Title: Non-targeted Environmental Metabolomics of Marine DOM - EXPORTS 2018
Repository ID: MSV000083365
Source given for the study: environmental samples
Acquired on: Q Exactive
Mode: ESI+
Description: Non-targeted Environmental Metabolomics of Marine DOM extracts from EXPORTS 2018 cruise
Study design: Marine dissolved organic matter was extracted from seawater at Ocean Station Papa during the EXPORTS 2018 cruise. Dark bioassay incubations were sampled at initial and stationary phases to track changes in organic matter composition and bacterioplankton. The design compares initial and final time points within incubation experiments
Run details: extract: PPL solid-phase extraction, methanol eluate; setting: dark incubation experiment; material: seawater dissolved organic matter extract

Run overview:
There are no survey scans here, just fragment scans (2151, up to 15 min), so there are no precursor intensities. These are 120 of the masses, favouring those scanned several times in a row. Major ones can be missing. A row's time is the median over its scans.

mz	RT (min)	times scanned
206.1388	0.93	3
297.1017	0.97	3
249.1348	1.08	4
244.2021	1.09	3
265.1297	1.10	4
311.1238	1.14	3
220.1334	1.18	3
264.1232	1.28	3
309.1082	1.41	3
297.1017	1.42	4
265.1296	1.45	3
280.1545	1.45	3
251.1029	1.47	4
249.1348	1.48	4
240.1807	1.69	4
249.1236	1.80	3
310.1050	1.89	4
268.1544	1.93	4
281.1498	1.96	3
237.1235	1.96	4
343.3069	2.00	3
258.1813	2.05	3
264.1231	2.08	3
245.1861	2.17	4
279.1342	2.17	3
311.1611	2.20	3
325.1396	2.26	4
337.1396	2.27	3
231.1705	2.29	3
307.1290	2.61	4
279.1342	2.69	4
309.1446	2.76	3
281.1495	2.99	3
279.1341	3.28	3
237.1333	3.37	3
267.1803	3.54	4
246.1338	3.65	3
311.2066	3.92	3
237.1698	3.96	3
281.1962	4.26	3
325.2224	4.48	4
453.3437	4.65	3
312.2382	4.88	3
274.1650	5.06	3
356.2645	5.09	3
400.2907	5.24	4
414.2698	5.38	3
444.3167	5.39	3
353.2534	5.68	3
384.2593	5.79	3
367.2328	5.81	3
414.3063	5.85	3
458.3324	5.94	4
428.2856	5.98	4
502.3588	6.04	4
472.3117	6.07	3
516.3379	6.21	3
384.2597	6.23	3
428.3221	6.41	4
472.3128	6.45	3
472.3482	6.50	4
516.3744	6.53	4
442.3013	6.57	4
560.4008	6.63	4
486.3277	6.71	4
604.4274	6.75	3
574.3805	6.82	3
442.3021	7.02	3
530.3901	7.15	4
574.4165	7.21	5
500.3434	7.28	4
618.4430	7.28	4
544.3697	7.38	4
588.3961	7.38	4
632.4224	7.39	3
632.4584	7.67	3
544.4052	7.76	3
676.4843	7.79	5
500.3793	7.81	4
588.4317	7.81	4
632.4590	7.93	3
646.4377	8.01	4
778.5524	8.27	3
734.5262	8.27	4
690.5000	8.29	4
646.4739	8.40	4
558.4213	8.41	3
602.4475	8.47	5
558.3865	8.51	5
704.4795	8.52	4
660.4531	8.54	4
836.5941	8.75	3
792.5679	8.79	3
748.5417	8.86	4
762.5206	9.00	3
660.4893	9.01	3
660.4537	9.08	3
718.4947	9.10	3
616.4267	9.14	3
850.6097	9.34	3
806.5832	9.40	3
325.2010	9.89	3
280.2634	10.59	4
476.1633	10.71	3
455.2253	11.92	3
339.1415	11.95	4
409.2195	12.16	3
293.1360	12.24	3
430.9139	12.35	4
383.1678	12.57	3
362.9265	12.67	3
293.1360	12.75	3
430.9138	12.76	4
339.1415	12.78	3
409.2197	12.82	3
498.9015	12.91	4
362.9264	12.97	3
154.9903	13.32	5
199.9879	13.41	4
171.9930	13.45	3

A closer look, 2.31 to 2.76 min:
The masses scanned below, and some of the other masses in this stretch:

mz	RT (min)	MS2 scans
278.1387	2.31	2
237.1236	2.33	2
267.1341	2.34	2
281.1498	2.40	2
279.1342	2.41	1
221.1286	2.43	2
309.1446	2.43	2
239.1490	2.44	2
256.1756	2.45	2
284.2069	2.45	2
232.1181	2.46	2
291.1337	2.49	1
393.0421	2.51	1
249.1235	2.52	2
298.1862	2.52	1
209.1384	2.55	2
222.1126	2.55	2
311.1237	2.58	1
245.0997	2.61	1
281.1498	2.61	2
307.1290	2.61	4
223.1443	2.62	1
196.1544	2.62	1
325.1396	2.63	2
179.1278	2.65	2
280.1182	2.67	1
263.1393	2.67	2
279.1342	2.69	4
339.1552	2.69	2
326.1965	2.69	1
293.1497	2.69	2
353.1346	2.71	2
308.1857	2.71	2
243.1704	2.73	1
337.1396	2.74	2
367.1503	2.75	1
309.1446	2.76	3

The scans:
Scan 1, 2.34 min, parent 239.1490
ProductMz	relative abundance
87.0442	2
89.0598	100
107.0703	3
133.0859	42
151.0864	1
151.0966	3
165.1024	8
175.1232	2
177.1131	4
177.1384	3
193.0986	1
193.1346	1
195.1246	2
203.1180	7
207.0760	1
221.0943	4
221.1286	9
Ion formula C10H23O6+; adduct and structure open. Possibly formed in the source.

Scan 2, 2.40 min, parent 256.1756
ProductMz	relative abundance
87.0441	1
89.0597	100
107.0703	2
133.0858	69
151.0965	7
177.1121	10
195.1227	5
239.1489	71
Best structure, with high confidence: pentaethylene glycol, OCCOCCOCCOCCOCCO (C10H22O6, [M+NH4]+). Likely class: Organooxygen compounds.
Ranked candidates for C10H22O6 [M+NH4]+: pentaethylene glycol, OCCOCCOCCOCCOCCO (0.91); none of these (0.09)

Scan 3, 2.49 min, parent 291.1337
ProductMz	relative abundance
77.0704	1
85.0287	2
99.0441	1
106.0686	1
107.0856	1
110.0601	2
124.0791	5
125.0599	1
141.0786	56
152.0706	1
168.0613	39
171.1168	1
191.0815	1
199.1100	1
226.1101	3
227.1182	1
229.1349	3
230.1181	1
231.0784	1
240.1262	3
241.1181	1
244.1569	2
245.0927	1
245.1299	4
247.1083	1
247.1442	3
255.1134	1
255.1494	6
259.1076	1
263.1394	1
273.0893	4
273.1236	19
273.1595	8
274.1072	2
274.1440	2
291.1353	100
Ion formula C15H19N2O4+; adduct and structure open. This scan alone may not settle the call.

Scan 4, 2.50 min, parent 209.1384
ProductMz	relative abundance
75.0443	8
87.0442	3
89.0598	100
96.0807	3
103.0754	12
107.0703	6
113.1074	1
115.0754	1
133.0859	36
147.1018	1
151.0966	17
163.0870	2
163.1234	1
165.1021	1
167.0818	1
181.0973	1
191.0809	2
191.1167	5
Likely formula C9H20O5 ([M+H]+, ion C9H21O5+).
Ranked candidates for C9H20O5 [M+H]+: 2-[2-[2-(2-hydroxyethoxy)ethoxy]ethoxy]propan-1-ol, CC(CO)OCCOCCOCCO (in silico) (0.16); COCCOCCOCCOCCO (0.06); none of these (0.78)

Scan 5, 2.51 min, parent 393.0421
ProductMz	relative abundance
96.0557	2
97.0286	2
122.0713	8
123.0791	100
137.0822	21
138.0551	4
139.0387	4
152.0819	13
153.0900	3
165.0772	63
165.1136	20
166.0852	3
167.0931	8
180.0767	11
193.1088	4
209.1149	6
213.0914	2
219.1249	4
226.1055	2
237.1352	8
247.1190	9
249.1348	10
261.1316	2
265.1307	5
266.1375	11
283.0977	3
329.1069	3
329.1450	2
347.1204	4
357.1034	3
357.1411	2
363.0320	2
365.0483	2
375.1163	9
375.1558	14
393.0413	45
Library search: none. Ranked ion formulas (unconfirmed): C16H14ClN4O4S+, score 0.11. Fragments with one fitting formula: 167.0931 C7H11N4O+, 165.1136 C8H13N4+, 152.0819 C7H10N3O+, 137.0822 C6H9N4+, 122.0713 C6H8N3+.

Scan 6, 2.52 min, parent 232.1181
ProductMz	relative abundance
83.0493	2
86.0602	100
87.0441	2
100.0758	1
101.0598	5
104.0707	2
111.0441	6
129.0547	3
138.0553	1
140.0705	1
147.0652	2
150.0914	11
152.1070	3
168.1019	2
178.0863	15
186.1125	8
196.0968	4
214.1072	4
Likely formula C10H17NO5 ([M+H]+, ion C10H18NO5+).
Ranked candidates for C10H17NO5 [M+H]+: 6-(3-carboxypropylamino)-6-oxohexanoic acid, O=C(O)CCCCC(=O)NCCCC(=O)O (in silico) (0.15); none of these (0.85)

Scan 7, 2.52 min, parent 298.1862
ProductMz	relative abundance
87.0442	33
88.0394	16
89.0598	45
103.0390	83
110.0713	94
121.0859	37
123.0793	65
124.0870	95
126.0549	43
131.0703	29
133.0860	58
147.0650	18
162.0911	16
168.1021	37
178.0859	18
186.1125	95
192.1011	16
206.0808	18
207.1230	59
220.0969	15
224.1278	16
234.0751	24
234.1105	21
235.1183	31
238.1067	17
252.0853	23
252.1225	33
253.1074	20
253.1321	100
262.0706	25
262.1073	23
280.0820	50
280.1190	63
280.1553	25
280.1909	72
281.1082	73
Ion formula C12H28NO7+; adduct and structure open. This scan alone may not settle the call.

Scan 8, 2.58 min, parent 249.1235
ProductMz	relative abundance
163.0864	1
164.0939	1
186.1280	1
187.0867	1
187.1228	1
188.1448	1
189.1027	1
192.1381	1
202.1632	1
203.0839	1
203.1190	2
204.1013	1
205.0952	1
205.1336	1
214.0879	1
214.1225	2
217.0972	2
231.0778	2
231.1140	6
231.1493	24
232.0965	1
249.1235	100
Ion formula C13H17N2O3+; adduct and structure open.

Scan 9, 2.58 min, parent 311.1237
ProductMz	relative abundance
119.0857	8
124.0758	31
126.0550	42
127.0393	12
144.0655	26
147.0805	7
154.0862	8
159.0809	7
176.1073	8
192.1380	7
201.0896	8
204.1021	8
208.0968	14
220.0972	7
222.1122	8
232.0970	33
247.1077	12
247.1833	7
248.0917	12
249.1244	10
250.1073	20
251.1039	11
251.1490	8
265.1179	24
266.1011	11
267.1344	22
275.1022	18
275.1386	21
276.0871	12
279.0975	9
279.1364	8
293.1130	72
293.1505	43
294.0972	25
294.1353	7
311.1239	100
Likely formula C14H18N2O6 ([M+H]+, ion C14H19N2O6+).

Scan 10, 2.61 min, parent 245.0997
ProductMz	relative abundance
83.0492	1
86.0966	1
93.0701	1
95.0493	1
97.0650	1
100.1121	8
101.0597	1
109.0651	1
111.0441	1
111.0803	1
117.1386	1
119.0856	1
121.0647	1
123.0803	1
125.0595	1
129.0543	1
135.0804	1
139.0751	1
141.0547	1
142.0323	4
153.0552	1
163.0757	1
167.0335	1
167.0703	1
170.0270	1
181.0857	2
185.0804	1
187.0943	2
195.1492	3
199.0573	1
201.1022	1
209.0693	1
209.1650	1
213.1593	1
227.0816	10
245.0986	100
Ion formula C9H18NaO6+; adduct and structure open. Another ion of the same compound would help confirm this.

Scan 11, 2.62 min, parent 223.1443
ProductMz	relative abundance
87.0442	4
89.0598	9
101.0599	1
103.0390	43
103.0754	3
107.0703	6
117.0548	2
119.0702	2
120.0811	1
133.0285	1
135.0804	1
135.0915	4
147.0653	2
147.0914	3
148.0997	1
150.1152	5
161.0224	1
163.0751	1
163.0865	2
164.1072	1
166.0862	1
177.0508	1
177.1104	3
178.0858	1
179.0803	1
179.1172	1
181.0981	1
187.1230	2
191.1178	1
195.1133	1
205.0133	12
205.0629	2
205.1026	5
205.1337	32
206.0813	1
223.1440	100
Ion formula probably C12H19N2O2+.

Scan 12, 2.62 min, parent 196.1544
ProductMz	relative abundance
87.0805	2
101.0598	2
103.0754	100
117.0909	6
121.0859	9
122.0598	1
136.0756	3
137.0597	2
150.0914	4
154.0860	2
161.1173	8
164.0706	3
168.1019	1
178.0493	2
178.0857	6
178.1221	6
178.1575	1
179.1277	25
Likely formula C8H18O4 ([M+NH4]+, ion C8H22NO4+).
Ranked candidates for C8H18O4 [M+NH4]+: 2-(2-(2-ethoxyethoxy)ethoxy)ethanol, COCCOCCOCCOC (0.08); 3-[3-(2-hydroxyethoxy)propoxy]propan-1-ol, OCCCOCCCOCCO (0.03); 1-[1-(2-hydroxyethoxy)propan-2-yloxy]propan-2-ol, CC(O)COC(C)COCCO (in silico) (0.03); none of these (0.86)

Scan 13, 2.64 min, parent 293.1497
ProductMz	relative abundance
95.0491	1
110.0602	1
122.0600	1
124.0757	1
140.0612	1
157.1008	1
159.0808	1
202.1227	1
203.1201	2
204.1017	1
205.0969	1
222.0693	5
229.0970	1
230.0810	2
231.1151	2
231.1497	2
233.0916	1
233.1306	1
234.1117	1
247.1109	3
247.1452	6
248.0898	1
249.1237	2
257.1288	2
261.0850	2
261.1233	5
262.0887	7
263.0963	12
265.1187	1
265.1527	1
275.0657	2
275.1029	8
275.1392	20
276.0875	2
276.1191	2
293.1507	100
Ion formula C15H21N2O4+; adduct and structure open. This scan alone may not settle the call.

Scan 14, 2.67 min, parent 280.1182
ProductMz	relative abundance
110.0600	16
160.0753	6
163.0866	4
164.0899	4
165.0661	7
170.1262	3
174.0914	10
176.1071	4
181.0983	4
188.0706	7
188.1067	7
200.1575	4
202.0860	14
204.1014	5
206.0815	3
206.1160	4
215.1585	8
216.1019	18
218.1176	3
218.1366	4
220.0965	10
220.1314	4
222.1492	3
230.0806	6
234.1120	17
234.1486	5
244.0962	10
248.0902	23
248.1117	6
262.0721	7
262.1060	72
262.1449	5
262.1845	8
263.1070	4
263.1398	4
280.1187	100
Ion formula C14H18NO5+; adduct and structure open.

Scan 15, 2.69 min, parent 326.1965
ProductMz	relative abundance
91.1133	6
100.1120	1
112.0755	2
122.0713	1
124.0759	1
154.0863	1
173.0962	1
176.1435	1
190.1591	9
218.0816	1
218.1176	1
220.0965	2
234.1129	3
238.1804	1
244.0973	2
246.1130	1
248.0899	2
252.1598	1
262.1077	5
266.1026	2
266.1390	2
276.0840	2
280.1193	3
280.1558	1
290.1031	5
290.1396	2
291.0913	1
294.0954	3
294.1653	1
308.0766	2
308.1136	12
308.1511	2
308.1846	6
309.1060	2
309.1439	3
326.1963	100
Likely calcium adduct ion: CaC11H32N3O5+.

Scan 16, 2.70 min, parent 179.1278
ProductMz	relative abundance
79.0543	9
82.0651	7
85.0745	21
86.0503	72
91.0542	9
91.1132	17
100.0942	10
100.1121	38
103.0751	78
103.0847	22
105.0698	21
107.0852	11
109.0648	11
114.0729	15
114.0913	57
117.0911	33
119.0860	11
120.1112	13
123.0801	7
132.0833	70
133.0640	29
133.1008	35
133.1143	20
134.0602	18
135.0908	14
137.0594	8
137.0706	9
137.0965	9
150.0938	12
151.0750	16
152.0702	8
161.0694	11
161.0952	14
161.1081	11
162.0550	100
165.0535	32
Elutes with scan 12, and together they fit one molecule, C8H18O4, as [M+NH4]+ there and [M+H]+ here. That would make the ion C8H19O4+.

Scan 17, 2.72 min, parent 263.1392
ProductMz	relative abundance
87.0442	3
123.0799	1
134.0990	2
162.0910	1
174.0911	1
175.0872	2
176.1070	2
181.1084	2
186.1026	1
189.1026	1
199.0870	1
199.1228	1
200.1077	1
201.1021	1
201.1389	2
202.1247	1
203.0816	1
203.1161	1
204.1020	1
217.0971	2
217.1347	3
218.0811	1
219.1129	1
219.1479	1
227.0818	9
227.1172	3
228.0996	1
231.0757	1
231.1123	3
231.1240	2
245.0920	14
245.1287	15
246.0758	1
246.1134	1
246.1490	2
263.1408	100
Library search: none. No formula scored well. Precursor loses H2O to 245.1287, CH4O to 231.1123, 2 H2O to 227.1172, CH2O2 to 217.1347. Fragments with one fitting formula: 174.0911 C11H12NO+, 87.0442 C4H7O2+.

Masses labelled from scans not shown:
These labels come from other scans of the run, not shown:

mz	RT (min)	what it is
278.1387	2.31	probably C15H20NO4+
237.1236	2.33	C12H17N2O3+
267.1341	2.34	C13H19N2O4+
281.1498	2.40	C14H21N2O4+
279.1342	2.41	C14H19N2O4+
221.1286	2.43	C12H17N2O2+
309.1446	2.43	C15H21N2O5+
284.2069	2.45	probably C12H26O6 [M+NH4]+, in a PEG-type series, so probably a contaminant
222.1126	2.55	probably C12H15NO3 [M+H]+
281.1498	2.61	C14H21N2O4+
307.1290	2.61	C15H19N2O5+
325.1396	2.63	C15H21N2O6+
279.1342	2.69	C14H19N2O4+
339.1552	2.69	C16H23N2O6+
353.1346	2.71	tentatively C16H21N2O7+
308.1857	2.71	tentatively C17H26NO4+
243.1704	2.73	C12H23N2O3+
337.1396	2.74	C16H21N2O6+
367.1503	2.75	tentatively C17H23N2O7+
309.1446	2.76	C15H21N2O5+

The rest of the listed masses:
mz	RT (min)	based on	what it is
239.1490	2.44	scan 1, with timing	probably [M+H]+ of the molecule that gives 256.1756 (pentaethylene glycol), usually a lab contaminant
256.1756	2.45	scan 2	pentaethylene glycol, C10H22O6 [M+NH4]+, usually a lab contaminant
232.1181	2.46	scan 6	probably C10H17NO5 [M+H]+
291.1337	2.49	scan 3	probably C15H19N2O4+
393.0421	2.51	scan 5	unassigned
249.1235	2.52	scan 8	probably C13H17N2O3+
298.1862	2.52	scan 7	probably C12H28NO7+
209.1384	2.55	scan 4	probably C9H20O5 [M+H]+
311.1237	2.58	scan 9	probably C14H18N2O6 [M+H]+
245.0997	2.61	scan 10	probably C9H18NaO6+
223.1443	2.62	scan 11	tentatively C12H19N2O2+
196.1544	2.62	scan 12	probably C8H18O4 [M+NH4]+
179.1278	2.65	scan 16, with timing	probably [M+H]+ of the molecule that gives 196.1544 (C8H18O4)
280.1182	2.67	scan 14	probably C14H18NO5+
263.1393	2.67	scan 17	unassigned
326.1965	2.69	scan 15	probably a calcium adduct ion
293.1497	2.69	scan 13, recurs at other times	probably C15H21N2O4+ (perhaps background, or a peak's tail)

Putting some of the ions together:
- At 2.45 min, 2 masses probably come from one molecule, pentaethylene glycol (C10H22O6), usually a lab contaminant: 256.1756 [M+NH4]+ and 239.1490 [M+H]+.
- At 2.62 min, 2 masses probably come from one molecule, C8H18O4: 196.1544 [M+NH4]+ and 179.1278 [M+H]+.